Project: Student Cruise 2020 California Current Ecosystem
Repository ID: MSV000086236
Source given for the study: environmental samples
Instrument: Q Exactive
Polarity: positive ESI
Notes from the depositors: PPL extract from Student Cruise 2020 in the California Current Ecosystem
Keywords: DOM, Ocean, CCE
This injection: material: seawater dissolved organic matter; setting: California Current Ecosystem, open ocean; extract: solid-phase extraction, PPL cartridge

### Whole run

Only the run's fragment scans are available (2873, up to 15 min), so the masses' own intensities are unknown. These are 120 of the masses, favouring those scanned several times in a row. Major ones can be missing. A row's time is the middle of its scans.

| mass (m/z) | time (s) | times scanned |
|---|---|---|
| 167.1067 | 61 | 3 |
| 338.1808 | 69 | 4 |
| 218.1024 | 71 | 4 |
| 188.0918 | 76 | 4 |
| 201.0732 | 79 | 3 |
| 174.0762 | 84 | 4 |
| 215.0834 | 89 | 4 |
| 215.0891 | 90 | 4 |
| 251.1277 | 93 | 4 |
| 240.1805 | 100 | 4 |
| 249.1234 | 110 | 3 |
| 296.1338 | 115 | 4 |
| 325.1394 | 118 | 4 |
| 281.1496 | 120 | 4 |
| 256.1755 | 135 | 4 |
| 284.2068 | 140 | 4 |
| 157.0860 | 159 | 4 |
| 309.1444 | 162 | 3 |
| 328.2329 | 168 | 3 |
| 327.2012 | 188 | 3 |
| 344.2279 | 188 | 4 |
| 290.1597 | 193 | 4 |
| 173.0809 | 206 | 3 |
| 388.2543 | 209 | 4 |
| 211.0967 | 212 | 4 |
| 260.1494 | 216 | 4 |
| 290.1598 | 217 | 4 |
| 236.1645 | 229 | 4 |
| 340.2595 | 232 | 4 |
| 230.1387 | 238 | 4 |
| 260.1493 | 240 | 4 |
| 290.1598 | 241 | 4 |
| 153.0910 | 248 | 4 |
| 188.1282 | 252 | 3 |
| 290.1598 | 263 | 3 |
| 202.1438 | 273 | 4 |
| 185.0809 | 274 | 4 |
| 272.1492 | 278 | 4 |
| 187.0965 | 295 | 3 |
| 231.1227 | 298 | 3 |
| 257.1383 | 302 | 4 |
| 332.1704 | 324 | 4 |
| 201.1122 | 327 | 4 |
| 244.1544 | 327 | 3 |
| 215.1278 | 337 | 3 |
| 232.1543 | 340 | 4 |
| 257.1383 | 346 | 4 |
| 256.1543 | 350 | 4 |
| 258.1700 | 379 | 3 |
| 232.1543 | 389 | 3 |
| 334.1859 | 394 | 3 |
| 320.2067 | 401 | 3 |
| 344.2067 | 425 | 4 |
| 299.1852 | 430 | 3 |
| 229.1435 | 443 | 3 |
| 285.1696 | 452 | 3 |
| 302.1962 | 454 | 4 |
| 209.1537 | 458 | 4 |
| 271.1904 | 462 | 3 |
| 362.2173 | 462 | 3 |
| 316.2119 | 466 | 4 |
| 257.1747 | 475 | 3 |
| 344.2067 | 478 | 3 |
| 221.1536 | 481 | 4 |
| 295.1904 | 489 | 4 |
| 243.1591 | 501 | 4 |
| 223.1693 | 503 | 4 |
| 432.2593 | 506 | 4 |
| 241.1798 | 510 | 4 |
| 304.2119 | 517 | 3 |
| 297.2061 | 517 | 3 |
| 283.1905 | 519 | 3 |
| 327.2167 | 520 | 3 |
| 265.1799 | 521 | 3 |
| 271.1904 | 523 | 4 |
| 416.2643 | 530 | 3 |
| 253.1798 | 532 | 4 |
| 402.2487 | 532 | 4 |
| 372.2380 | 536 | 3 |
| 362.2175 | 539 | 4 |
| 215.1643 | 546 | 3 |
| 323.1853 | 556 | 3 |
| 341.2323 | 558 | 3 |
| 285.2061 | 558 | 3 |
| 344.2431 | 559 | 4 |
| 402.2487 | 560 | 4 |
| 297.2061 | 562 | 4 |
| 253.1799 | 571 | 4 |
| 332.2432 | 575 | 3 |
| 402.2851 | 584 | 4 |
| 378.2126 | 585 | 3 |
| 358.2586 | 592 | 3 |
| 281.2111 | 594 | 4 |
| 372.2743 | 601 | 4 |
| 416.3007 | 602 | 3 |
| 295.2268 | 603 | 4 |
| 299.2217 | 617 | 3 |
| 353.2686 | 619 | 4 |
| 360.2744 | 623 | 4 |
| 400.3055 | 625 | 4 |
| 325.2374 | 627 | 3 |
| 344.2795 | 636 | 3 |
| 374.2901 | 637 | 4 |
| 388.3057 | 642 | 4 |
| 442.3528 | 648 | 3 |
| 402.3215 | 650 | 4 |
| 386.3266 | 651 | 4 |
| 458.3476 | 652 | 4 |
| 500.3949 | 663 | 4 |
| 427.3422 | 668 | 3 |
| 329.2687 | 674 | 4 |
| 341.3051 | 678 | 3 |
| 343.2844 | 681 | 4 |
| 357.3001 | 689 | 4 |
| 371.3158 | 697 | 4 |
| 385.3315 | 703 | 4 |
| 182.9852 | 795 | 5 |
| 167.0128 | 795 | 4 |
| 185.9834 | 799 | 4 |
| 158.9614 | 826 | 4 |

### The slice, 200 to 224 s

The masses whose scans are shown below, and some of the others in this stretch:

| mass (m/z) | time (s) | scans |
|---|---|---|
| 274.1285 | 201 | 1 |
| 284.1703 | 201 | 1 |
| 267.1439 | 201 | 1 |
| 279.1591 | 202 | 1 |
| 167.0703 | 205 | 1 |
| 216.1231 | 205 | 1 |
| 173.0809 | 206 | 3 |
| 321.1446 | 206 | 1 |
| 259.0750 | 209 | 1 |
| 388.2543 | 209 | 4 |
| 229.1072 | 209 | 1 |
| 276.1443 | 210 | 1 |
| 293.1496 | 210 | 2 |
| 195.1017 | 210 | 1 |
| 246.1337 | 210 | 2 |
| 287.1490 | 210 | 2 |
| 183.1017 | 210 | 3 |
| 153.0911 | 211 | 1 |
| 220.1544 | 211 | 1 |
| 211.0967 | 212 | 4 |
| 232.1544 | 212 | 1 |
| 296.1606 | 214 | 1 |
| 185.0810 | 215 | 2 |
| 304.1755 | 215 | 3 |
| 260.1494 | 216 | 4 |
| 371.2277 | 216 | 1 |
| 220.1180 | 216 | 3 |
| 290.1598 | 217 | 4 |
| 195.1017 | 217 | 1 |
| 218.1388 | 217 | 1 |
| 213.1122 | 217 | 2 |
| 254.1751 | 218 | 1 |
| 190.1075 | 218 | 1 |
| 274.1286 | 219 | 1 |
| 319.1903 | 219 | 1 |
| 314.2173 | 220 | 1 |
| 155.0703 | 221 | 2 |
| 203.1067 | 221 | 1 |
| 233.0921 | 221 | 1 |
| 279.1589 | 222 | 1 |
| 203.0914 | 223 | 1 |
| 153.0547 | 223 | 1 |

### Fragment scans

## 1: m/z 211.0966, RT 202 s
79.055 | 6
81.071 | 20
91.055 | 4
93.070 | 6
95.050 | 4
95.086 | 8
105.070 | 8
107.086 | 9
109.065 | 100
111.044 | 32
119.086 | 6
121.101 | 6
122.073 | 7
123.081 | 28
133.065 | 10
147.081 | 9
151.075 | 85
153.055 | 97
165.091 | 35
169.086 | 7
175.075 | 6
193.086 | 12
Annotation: The ion is C11H15O4+. Estimated probability 1.00.
Peak formulas, by exact mass:
  79.055 C6H7+
  81.071 C6H9+
  91.055 C7H7+
  93.070 C7H9+
  95.050 C6H7O+
  95.086 C7H11+
  105.070 C8H9+
  107.086 C8H11+
  109.065 C7H9O+
  111.044 C6H7O2+
  119.086 C9H11+ loss of C2H4O4
  133.065 C9H9O+ loss of C2H6O3
  147.081 C10H11O+ loss of CH2O2 + H2O
  151.075 C9H11O2+ loss of C2H4O2
  153.055 C8H9O3+ loss of C3H6O
  165.091 C10H13O2+ loss of CH2O2
  169.086 C9H13O3+ loss of C2H2O
  175.075 C11H11O2+ loss of 2 H2O
  193.086 C11H13O3+ loss of H2O

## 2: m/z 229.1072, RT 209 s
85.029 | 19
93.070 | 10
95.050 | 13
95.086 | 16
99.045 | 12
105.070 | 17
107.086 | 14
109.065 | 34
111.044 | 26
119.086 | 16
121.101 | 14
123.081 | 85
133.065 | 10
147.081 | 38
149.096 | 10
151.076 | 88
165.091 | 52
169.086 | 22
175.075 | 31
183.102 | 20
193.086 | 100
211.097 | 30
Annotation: The ion is C11H17O5+. Estimated probability 1.00.
Peak formulas, by exact mass:
  85.029 C4H5O2+
  93.070 C7H9+
  95.050 C6H7O+
  95.086 C7H11+
  99.045 C5H7O2+
  105.070 C8H9+
  107.086 C8H11+
  109.065 C7H9O+
  111.044 C6H7O2+
  119.086 C9H11+
  133.065 C9H9O+
  147.081 C10H11O+
  149.096 C10H13O+ loss of CH4O4
  151.076 C9H11O2+ loss of C2H6O3
  165.091 C10H13O2+ loss of CH2O2 + H2O
  169.086 C9H13O3+ loss of C2H4O2
  175.075 C11H11O2+ loss of 3 H2O
  183.102 C10H15O3+ loss of CH2O2
  193.086 C11H13O3+ loss of 2 H2O
  211.097 C11H15O4+ loss of H2O

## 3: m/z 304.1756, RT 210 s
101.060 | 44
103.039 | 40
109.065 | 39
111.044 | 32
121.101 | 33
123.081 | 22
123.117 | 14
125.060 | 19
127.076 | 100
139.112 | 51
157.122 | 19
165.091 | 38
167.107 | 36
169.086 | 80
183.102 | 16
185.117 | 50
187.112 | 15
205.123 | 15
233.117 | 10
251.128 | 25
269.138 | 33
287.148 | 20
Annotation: The ion is C14H26NO6+. Estimated probability 1.00.
Peak formulas, by exact mass:
  101.060 C5H9O2+
  103.039 C4H7O3+
  109.065 C7H9O+
  111.044 C6H7O2+
  125.060 C7H9O2+
  127.076 C7H11O2+
  139.112 C9H15O+
  157.122 C9H17O2+
  165.091 C10H13O2+
  167.107 C10H15O2+
  169.086 C9H13O3+
  183.102 C10H15O3+
  185.117 C10H17O3+
  187.112 C13H15O+
  205.123 C13H17O2+
  233.117 C14H17O3+
  251.128 C14H19O4+ loss of 2 H2O + NH3

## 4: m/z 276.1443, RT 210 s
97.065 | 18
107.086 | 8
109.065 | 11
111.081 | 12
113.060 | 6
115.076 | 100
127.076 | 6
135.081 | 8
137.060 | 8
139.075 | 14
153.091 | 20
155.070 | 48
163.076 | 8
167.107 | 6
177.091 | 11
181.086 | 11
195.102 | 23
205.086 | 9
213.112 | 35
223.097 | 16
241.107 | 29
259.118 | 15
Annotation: The ion is C12H22NO6+. Estimated probability 1.00.
Peak formulas, by exact mass:
  97.065 C6H9O+
  107.086 C8H11+
  109.065 C7H9O+
  111.081 C7H11O+
  113.060 C6H9O2+
  115.076 C6H11O2+
  127.076 C7H11O2+
  137.060 C8H9O2+
  139.075 C8H11O2+
  153.091 C9H13O2+
  155.070 C8H11O3+
  163.076 C10H11O2+
  167.107 C10H15O2+
  177.091 C11H13O2+
  181.086 C10H13O3+
  195.102 C11H15O3+
  205.086 C12H13O3+
  213.112 C11H17O4+ loss of CH5NO2
  223.097 C12H15O4+ loss of 2 H2O + NH3
  241.107 C12H17O5+ loss of H2O + NH3
  259.118 C12H19O6+ loss of NH3

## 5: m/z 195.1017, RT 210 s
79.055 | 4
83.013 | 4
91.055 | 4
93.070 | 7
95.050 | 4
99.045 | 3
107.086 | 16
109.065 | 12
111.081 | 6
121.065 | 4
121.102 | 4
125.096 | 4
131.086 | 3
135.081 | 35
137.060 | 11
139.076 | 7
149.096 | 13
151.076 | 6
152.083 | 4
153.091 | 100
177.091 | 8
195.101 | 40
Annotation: The ion is C11H15O3+. Estimated probability 1.00.
Peak formulas, by exact mass:
  91.055 C7H7+
  93.070 C7H9+
  107.086 C8H11+ loss of C3H4O3
  109.065 C7H9O+ loss of C4H6O2
  111.081 C7H11O+ loss of C4H4O2
  137.060 C8H9O2+ loss of C3H6O
  139.076 C8H11O2+ loss of C3H4O
  149.096 C10H13O+ loss of CH2O2
  151.076 C9H11O2+ loss of C2H4O
  153.091 C9H13O2+ loss of C2H2O
  195.101 C11H15O3+ precursor

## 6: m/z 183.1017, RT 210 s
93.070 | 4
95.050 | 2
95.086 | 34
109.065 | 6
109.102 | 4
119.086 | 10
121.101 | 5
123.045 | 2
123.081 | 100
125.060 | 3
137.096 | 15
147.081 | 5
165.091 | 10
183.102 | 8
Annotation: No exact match. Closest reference: 3-phenyllactic acid, O=C(O)C(O)Cc1ccccc1 ([M+H]+ 167.0703), shifted by +16.0313 (+CH4). So [M+H]+ of C10H14O3. Treat the relationship as a lead only.
Peak formulas, by exact mass:
  93.070 C7H9+ loss of C3H6O3
  95.086 C7H11+ loss of C3H4O3
  109.102 C8H13+ loss of C2H2O3
  119.086 C9H11+ loss of CH2O2 + H2O
  147.081 C10H11O+ loss of 2 H2O
  165.091 C10H13O2+ loss of H2O
  183.102 C10H15O3+ precursor

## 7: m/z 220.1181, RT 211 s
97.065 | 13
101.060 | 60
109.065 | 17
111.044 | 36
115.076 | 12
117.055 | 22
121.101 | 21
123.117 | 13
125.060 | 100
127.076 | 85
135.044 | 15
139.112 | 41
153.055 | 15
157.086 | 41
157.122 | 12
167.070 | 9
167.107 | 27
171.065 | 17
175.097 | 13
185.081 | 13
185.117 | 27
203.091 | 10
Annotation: Likely formula C9H14O5 ([M+NH4]+, ion C9H18NO5+). Estimated probability 0.93.
Peak formulas, by exact mass:
  97.065 C6H9O+
  101.060 C5H9O2+
  109.065 C7H9O+
  111.044 C6H7O2+
  115.076 C6H11O2+
  117.055 C5H9O3+
  125.060 C7H9O2+
  127.076 C7H11O2+ loss of C2H7NO3
  135.044 C8H7O2+
  153.055 C8H9O3+
  157.086 C8H13O3+ loss of CH5NO2
  167.070 C9H11O3+ loss of 2 H2O + NH3
  171.065 C8H11O4+
  175.097 C8H15O4+ loss of CH3NO
  185.081 C9H13O4+ loss of H2O + NH3
  203.091 C9H15O5+ loss of NH3

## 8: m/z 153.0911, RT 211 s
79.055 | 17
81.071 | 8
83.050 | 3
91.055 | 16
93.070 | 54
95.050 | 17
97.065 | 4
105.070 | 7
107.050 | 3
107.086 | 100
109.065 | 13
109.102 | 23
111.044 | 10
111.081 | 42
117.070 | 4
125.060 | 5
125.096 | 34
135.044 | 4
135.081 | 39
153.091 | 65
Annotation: The ion is C9H13O2+. Estimated probability 1.00.
Peak formulas, by exact mass:
  79.055 C6H7+ loss of C3H6O2
  81.071 C6H9+ loss of C3H4O2
  91.055 C7H7+ loss of C2H6O2
  93.070 C7H9+ loss of C2H4O2
  95.050 C6H7O+ loss of C3H6O
  105.070 C8H9+ loss of CH4O2
  107.086 C8H11+ loss of CH2O2
  109.065 C7H9O+ loss of C2H4O
  109.102 C8H13+ loss of CO2
  111.044 C6H7O2+ loss of C3H6
  111.081 C7H11O+ loss of C2H2O
  125.060 C7H9O2+ loss of C2H4
  153.091 C9H13O2+ precursor

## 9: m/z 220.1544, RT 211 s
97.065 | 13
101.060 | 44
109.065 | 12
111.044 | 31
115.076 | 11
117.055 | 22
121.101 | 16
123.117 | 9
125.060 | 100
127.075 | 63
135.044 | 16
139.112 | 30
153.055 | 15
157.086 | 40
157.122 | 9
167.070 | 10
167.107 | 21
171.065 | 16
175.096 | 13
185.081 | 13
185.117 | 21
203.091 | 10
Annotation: Likely formula C10H18O4 ([M+NH4]+, ion C10H22NO4+). Estimated probability 0.95.
Peak formulas, by exact mass:
  97.065 C6H9O+
  101.060 C5H9O2+
  109.065 C7H9O+
  111.044 C6H7O2+
  115.076 C6H11O2+
  117.055 C5H9O3+
  125.060 C7H9O2+
  127.075 C7H11O2+
  139.112 C9H15O+
  157.086 C8H13O3+
  157.122 C9H17O2+ loss of CH5NO2
  167.107 C10H15O2+ loss of 2 H2O + NH3
  175.096 C8H15O4+ loss of C2H7N
  185.117 C10H17O3+ loss of H2O + NH3

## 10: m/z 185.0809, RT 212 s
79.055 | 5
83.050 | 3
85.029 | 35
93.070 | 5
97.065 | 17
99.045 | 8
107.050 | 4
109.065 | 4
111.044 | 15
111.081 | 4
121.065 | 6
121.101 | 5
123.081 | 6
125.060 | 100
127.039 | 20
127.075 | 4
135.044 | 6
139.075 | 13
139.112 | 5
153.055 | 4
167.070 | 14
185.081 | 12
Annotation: The ion is C9H13O4+. Estimated probability 0.98.
Peak formulas, by exact mass:
  79.055 C6H7+
  85.029 C4H5O2+
  93.070 C7H9+ loss of C2H4O4
  97.065 C6H9O+ loss of C3H4O3
  99.045 C5H7O2+ loss of C4H6O2
  109.065 C7H9O+ loss of C2H4O3
  111.044 C6H7O2+ loss of C3H6O2
  121.065 C8H9O+ loss of CH2O2 + H2O
  125.060 C7H9O2+ loss of C2H4O2
  127.039 C6H7O3+ loss of C3H6O
  135.044 C8H7O2+
  139.075 C8H11O2+ loss of CH2O2
  167.070 C9H11O3+ loss of H2O
  185.081 C9H13O4+ precursor

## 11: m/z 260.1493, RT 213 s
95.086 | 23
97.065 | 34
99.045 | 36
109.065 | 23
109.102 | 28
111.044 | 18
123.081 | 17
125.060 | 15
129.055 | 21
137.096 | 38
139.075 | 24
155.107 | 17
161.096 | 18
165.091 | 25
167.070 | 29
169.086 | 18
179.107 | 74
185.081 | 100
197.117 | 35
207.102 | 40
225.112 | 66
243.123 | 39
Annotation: The ion is C12H22NO5+. Estimated probability 1.00.
Peak formulas, by exact mass:
  95.086 C7H11+
  97.065 C6H9O+
  99.045 C5H7O2+
  109.065 C7H9O+
  109.102 C8H13+
  111.044 C6H7O2+
  125.060 C7H9O2+
  129.055 C6H9O3+
  139.075 C8H11O2+
  155.107 C9H15O2+
  161.096 C11H13O+
  165.091 C10H13O2+
  167.070 C9H11O3+
  169.086 C9H13O3+ loss of C3H9NO2
  179.107 C11H15O2+
  185.081 C9H13O4+ loss of C3H9NO
  197.117 C11H17O3+ loss of CH5NO2
  207.102 C12H15O3+ loss of 2 H2O + NH3
  225.112 C12H17O4+ loss of H2O + NH3
  243.123 C12H19O5+ loss of NH3

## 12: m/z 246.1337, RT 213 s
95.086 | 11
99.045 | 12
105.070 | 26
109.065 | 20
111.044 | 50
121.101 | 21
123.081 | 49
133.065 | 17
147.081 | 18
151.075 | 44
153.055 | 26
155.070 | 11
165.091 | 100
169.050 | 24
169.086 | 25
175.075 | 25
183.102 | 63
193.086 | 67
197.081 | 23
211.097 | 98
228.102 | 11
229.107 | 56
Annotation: Likely formula C11H16O5 ([M+NH4]+, ion C11H20NO5+). Estimated probability 0.95.
Peak formulas, by exact mass:
  95.086 C7H11+
  99.045 C5H7O2+
  105.070 C8H9+
  109.065 C7H9O+
  111.044 C6H7O2+
  133.065 C9H9O+
  147.081 C10H11O+
  151.075 C9H11O2+
  153.055 C8H9O3+
  155.070 C8H11O3+ loss of C3H9NO2
  165.091 C10H13O2+
  169.050 C8H9O4+
  169.086 C9H13O3+ loss of C2H7NO2
  175.075 C11H11O2+
  183.102 C10H15O3+ loss of CH5NO2
  193.086 C11H13O3+ loss of 2 H2O + NH3
  197.081 C10H13O4+
  211.097 C11H15O4+ loss of H2O + NH3
  229.107 C11H17O5+ loss of NH3

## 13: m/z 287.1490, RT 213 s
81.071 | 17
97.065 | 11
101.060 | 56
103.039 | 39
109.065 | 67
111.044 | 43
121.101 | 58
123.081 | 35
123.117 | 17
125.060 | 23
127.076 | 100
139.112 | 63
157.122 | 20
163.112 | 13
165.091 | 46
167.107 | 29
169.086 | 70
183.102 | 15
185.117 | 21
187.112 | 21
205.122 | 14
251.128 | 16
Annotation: The ion is C14H23O6+. Estimated probability 0.93.
Peak formulas, by exact mass:
  81.071 C6H9+
  97.065 C6H9O+
  101.060 C5H9O2+
  103.039 C4H7O3+
  109.065 C7H9O+
  111.044 C6H7O2+
  125.060 C7H9O2+
  127.076 C7H11O2+
  139.112 C9H15O+
  157.122 C9H17O2+
  163.112 C11H15O+
  165.091 C10H13O2+
  167.107 C10H15O2+
  169.086 C9H13O3+
  183.102 C10H15O3+
  185.117 C10H17O3+
  187.112 C13H15O+
  205.122 C13H17O2+
  251.128 C14H19O4+ loss of 2 H2O

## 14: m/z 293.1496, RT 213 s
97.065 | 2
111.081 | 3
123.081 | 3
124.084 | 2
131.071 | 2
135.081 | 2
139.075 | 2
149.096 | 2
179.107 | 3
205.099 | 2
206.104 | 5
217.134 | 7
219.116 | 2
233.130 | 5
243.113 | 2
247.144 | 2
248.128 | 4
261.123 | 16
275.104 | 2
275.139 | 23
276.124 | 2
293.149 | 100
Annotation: The ion is C15H21N2O4+. Estimated probability 0.99.
Peak formulas, by exact mass:
  97.065 C6H9O+
  111.081 C7H11O+
  131.071 C6H11O3+
  139.075 C8H11O2+
  149.096 C10H13O+
  179.107 C11H15O2+
  217.134 C13H17N2O+ loss of C2H4O3
  233.130 C13H17N2O2+ loss of C2H4O2
  243.113 C14H15N2O2+
  247.144 C14H19N2O2+ loss of CH2O2
  248.128 C14H18NO3+ loss of CH3NO
  261.123 C14H17N2O3+ loss of CH4O
  275.139 C15H19N2O3+ loss of H2O
  276.124 C15H18NO4+ loss of NH3
  293.149 C15H21N2O4+ precursor

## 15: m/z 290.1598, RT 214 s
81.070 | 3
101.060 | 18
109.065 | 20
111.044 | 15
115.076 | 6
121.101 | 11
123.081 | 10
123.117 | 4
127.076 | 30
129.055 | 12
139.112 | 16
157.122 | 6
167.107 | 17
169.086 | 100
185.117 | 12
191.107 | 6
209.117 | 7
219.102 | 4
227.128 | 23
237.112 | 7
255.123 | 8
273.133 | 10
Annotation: The ion is C13H24NO6+. Estimated probability 0.99.
Peak formulas, by exact mass:
  101.060 C5H9O2+
  109.065 C7H9O+
  111.044 C6H7O2+
  115.076 C6H11O2+
  127.076 C7H11O2+
  129.055 C6H9O3+
  139.112 C9H15O+
  157.122 C9H17O2+
  167.107 C10H15O2+
  169.086 C9H13O3+
  185.117 C10H17O3+
  191.107 C12H15O2+
  209.117 C12H17O3+
  219.102 C13H15O3+
  227.128 C12H19O4+ loss of CH5NO2
  237.112 C13H17O4+ loss of 2 H2O + NH3
  255.123 C13H19O5+ loss of H2O + NH3
  273.133 C13H21O6+ loss of NH3

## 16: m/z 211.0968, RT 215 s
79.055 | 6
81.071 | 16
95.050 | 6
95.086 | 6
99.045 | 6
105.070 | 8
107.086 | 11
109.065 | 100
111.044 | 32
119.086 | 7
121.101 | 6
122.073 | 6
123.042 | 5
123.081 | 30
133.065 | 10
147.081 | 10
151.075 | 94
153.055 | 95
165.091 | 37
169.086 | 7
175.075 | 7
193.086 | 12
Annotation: Elutes with scan 12, and together they fit one molecule, C11H16O5, as [M+NH4]+ there and [M+H-H2O]+ here. The ion is then C11H15O4+.
Peak formulas, by exact mass:
  79.055 C6H7+
  81.071 C6H9+
  95.050 C6H7O+
  95.086 C7H11+
  99.045 C5H7O2+
  105.070 C8H9+
  107.086 C8H11+
  109.065 C7H9O+
  111.044 C6H7O2+
  119.086 C9H11+ loss of C2H4O4
  133.065 C9H9O+ loss of C2H6O3
  147.081 C10H11O+ loss of CH2O2 + H2O
  151.075 C9H11O2+ loss of C2H4O2
  153.055 C8H9O3+ loss of C3H6O
  165.091 C10H13O2+ loss of CH2O2
  169.086 C9H13O3+ loss of C2H2O
  175.075 C11H11O2+ loss of 2 H2O
  193.086 C11H13O3+ loss of H2O

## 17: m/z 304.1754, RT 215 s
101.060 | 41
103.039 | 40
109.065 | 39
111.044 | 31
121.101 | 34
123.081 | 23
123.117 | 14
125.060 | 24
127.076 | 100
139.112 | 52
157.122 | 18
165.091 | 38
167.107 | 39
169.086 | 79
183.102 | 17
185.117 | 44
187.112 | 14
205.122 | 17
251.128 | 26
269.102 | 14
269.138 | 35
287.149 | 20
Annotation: The ion is C14H26NO6+. Estimated probability 1.00.
Peak formulas, by exact mass:
  101.060 C5H9O2+
  103.039 C4H7O3+
  109.065 C7H9O+
  111.044 C6H7O2+
  125.060 C7H9O2+
  127.076 C7H11O2+
  139.112 C9H15O+
  157.122 C9H17O2+
  165.091 C10H13O2+
  167.107 C10H15O2+
  169.086 C9H13O3+
  183.102 C10H15O3+
  185.117 C10H17O3+
  187.112 C13H15O+
  205.122 C13H17O2+
  251.128 C14H19O4+ loss of 2 H2O + NH3

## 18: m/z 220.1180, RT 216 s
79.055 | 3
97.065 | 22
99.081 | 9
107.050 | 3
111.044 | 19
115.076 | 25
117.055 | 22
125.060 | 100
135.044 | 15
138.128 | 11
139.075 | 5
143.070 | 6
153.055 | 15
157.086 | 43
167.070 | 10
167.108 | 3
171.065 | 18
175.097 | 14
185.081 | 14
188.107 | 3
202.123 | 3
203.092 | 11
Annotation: The ion is C9H18NO5+. Estimated probability 1.00.
Peak formulas, by exact mass:
  97.065 C6H9O+
  99.081 C6H11O+
  111.044 C6H7O2+
  115.076 C6H11O2+
  117.055 C5H9O3+
  125.060 C7H9O2+
  135.044 C8H7O2+
  139.075 C8H11O2+
  143.070 C7H11O3+ loss of C2H7NO2
  153.055 C8H9O3+
  157.086 C8H13O3+ loss of CH5NO2
  167.070 C9H11O3+ loss of 2 H2O + NH3
  171.065 C8H11O4+
  175.097 C8H15O4+ loss of CH3NO
  185.081 C9H13O4+ loss of H2O + NH3
  203.092 C9H15O5+ loss of NH3

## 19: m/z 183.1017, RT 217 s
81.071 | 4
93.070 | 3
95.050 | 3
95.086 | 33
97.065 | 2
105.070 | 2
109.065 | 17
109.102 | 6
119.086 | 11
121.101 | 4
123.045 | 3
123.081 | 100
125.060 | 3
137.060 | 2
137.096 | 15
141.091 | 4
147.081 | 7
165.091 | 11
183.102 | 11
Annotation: The ion is C10H15O3+. Estimated probability 1.00.
Peak formulas, by exact mass:
  95.086 C7H11+ loss of C3H4O3
  109.065 C7H9O+ loss of C3H6O2
  109.102 C8H13+ loss of C2H2O3
  119.086 C9H11+ loss of CH2O2 + H2O
  147.081 C10H11O+ loss of 2 H2O
  165.091 C10H13O2+ loss of H2O
  183.102 C10H15O3+ precursor

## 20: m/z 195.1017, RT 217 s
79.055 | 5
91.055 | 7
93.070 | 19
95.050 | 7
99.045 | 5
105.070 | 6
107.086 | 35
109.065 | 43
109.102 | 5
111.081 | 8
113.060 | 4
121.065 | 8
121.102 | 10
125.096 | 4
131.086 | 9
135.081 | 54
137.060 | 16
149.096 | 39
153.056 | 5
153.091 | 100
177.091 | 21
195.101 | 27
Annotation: The ion is C11H15O3+. Estimated probability 1.00.
Peak formulas, by exact mass:
  79.055 C6H7+
  91.055 C7H7+
  93.070 C7H9+
  95.050 C6H7O+
  99.045 C5H7O2+ loss of C6H8O
  105.070 C8H9+ loss of C3H6O3
  107.086 C8H11+ loss of C3H4O3
  109.065 C7H9O+ loss of C4H6O2
  109.102 C8H13+ loss of C3H2O3
  111.081 C7H11O+ loss of C4H4O2
  113.060 C6H9O2+ loss of C5H6O
  121.065 C8H9O+ loss of C3H6O2
  131.086 C10H11+ loss of CH2O2 + H2O
  137.060 C8H9O2+ loss of C3H6O
  149.096 C10H13O+ loss of CH2O2
  153.056 C8H9O3+ loss of C3H6
  153.091 C9H13O2+ loss of C2H2O
  177.091 C11H13O2+ loss of H2O
  195.101 C11H15O3+ precursor

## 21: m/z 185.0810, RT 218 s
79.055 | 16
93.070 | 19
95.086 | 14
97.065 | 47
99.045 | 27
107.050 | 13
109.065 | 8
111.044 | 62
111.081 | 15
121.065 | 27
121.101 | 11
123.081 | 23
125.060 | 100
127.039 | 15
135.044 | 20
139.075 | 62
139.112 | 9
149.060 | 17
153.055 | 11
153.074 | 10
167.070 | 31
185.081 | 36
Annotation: The ion is C9H13O4+. Estimated probability 1.00.
Peak formulas, by exact mass:
  79.055 C6H7+
  93.070 C7H9+ loss of C2H4O4
  95.086 C7H11+ loss of C2H2O4
  97.065 C6H9O+ loss of C3H4O3
  99.045 C5H7O2+ loss of C4H6O2
  107.050 C7H7O+ loss of C2H6O3
  109.065 C7H9O+ loss of C2H4O3
  111.044 C6H7O2+ loss of C3H6O2
  111.081 C7H11O+ loss of C2H2O3
  121.065 C8H9O+ loss of CH2O2 + H2O
  125.060 C7H9O2+ loss of C2H4O2
  127.039 C6H7O3+ loss of C3H6O
  135.044 C8H7O2+
  139.075 C8H11O2+ loss of CH2O2
  149.060 C9H9O2+ loss of 2 H2O
  153.055 C8H9O3+ loss of CH4O
  167.070 C9H11O3+ loss of H2O
  185.081 C9H13O4+ precursor

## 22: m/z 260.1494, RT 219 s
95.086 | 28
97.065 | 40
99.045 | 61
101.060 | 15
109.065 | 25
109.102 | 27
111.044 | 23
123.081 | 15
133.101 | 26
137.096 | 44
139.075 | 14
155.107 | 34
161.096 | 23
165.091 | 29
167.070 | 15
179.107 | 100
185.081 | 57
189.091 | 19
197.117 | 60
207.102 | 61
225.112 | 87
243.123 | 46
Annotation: The ion is C12H22NO5+. Estimated probability 1.00.
Peak formulas, by exact mass:
  95.086 C7H11+
  97.065 C6H9O+
  99.045 C5H7O2+
  101.060 C5H9O2+
  109.065 C7H9O+
  109.102 C8H13+
  111.044 C6H7O2+
  139.075 C8H11O2+
  155.107 C9H15O2+
  161.096 C11H13O+
  165.091 C10H13O2+
  167.070 C9H11O3+
  179.107 C11H15O2+
  185.081 C9H13O4+ loss of C3H9NO
  189.091 C12H13O2+
  197.117 C11H17O3+ loss of CH5NO2
  207.102 C12H15O3+ loss of 2 H2O + NH3
  225.112 C12H17O4+ loss of H2O + NH3
  243.123 C12H19O5+ loss of NH3

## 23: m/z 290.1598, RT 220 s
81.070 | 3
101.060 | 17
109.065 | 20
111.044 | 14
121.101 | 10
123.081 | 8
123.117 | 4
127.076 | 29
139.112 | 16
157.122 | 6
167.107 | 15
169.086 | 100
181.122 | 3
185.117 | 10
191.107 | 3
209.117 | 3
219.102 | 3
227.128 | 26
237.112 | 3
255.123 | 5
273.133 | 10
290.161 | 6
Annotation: Likely formula C13H20O6 ([M+NH4]+, ion C13H24NO6+). Estimated probability 0.92.
Structure candidates for C13H20O6 [M+NH4]+, most likely first:
  6,8-dioxotridecanedioic acid, O=C(O)CCCCC(=O)CC(=O)CCCCC(=O)O, p=5%
  CCC1CC(=O)OC(C)CC(=O)OC(C)CC(=O)O1, p=3%
  CC(C)(CC(=O)CC(=O)CC(C)(C)C(=O)O)C(=O)O (in silico), p=3%
  not listed, p=89%
Peak formulas, by exact mass:
  101.060 C5H9O2+
  109.065 C7H9O+
  111.044 C6H7O2+
  127.076 C7H11O2+
  139.112 C9H15O+
  157.122 C9H17O2+
  167.107 C10H15O2+
  169.086 C9H13O3+
  185.117 C10H17O3+
  227.128 C12H19O4+ loss of CH5NO2
  255.123 C13H19O5+ loss of H2O + NH3
  290.161 C13H24NO6+ precursor

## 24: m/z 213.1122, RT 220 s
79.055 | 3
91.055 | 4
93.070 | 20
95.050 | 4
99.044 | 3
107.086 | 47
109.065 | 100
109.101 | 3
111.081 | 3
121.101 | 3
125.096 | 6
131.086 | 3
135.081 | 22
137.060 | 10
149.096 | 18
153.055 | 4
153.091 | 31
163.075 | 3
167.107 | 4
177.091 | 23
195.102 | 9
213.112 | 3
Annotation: The ion is C11H17O4+. Estimated probability 1.00.
Peak formulas, by exact mass:
  91.055 C7H7+
  93.070 C7H9+
  95.050 C6H7O+
  107.086 C8H11+
  109.065 C7H9O+
  137.060 C8H9O2+ loss of C3H8O2
  149.096 C10H13O+ loss of CH2O2 + H2O
  153.055 C8H9O3+ loss of C3H8O
  153.091 C9H13O2+ loss of C2H4O2
  167.107 C10H15O2+ loss of CH2O2
  177.091 C11H13O2+ loss of 2 H2O
  195.102 C11H15O3+ loss of H2O
  213.112 C11H17O4+ precursor

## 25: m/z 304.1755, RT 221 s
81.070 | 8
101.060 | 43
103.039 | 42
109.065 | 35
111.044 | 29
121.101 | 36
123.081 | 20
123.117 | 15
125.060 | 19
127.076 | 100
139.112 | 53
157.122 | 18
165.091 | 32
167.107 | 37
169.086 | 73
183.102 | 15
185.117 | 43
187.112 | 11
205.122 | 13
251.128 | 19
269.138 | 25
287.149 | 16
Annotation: Likely formula C14H22O6 ([M+NH4]+, ion C14H26NO6+). Estimated probability 0.99.
Peak formulas, by exact mass:
  81.070 C6H9+
  101.060 C5H9O2+
  103.039 C4H7O3+
  109.065 C7H9O+
  111.044 C6H7O2+
  125.060 C7H9O2+
  127.076 C7H11O2+
  139.112 C9H15O+
  157.122 C9H17O2+
  165.091 C10H13O2+
  167.107 C10H15O2+
  169.086 C9H13O3+
  183.102 C10H15O3+
  185.117 C10H17O3+
  187.112 C13H15O+
  205.122 C13H17O2+
  251.128 C14H19O4+ loss of 2 H2O + NH3

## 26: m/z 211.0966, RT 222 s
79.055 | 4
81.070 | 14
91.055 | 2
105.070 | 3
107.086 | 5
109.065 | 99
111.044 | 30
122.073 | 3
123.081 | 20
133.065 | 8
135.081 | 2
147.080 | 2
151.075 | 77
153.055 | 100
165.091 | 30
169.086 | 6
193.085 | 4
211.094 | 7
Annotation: Comes out with scan 12, and together they fit one molecule, C11H16O5, as [M+NH4]+ there and [M+H-H2O]+ here. So this ion is probably C11H15O4+.
Peak formulas, by exact mass:
  79.055 C6H7+
  81.070 C6H9+
  107.086 C8H11+
  109.065 C7H9O+
  111.044 C6H7O2+
  133.065 C9H9O+ loss of C2H6O3
  151.075 C9H11O2+ loss of C2H4O2
  153.055 C8H9O3+ loss of C3H6O
  165.091 C10H13O2+ loss of CH2O2
  169.086 C9H13O3+ loss of C2H2O

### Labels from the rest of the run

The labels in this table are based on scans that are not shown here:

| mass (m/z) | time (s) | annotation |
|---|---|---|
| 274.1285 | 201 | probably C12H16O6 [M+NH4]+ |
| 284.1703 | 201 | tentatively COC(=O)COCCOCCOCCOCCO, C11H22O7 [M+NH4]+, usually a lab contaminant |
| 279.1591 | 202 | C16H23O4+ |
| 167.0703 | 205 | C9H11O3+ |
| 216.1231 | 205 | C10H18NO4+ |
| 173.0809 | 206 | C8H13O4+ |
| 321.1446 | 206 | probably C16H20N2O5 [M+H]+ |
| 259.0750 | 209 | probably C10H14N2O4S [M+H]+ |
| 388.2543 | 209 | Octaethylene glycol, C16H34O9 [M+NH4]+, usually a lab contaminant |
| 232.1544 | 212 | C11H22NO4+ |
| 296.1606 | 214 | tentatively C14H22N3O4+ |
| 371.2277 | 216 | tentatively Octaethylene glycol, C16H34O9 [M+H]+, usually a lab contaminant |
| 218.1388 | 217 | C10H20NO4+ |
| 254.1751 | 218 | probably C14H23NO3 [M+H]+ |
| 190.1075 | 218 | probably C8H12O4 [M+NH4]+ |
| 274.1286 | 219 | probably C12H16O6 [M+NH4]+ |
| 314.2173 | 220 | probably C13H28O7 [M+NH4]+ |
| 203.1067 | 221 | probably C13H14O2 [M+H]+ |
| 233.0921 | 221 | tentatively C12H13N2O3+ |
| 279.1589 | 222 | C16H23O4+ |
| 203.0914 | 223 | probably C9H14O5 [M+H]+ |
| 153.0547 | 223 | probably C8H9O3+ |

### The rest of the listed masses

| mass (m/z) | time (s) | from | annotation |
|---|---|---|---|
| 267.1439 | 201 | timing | probably [M+H]+ of the molecule that gives 284.1703 (tentatively COC(=O)COCCOCCOCCOCCO), usually a lab contaminant |
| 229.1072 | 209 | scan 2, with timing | probably [M+H]+ of the molecule that gives 246.1337 (C11H16O5) |
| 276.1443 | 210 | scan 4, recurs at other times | C12H22NO6+ (perhaps background, or a peak's tail) |
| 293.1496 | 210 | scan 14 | C15H21N2O4+ |
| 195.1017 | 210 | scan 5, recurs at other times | C11H15O3+ (perhaps background, or a peak's tail) |
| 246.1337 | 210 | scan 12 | probably C11H16O5 [M+NH4]+ |
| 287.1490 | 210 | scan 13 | C14H23O6+ |
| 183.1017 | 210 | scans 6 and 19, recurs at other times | probably C10H14O3 [M+H]+ (perhaps background, or a peak's tail) |
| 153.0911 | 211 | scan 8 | C9H13O2+ |
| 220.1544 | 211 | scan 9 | probably C10H18O4 [M+NH4]+ |
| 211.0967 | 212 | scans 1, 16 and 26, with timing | probably [M+H-H2O]+ of the molecule that gives 246.1337 (C11H16O5) |
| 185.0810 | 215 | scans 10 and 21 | C9H13O4+ |
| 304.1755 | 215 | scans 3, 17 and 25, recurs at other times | probably C14H22O6 [M+NH4]+ (perhaps background, or a peak's tail) |
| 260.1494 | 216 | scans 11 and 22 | C12H22NO5+ |
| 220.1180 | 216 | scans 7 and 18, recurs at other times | probably C9H14O5 [M+NH4]+ (perhaps background, or a peak's tail) |
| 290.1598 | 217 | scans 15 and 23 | probably C13H20O6 [M+NH4]+ |
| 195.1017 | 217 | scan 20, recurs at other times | C11H15O3+ (perhaps background, or a peak's tail) |
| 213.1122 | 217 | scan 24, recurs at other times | C11H17O4+ (perhaps background, or a peak's tail) |
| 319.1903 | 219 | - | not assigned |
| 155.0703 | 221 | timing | probably [M+H-H2O]+ of the molecule that gives 190.1075 (C8H12O4) |

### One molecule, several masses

- At 201 s, 2 masses probably come from one molecule, tentatively COC(=O)COCCOCCOCCOCCO (C11H22O7), usually a lab contaminant: 284.1703 [M+NH4]+ and 267.1439 [M+H]+.
- At 210 s, 3 masses probably come from one molecule, C11H16O5: 246.1337 [M+NH4]+, 229.1072 [M+H]+ and 211.0967 [M+H-H2O]+.
- At 218 s, 2 masses probably come from one molecule, C8H12O4: 190.1075 [M+NH4]+ and 155.0703 [M+H-H2O]+.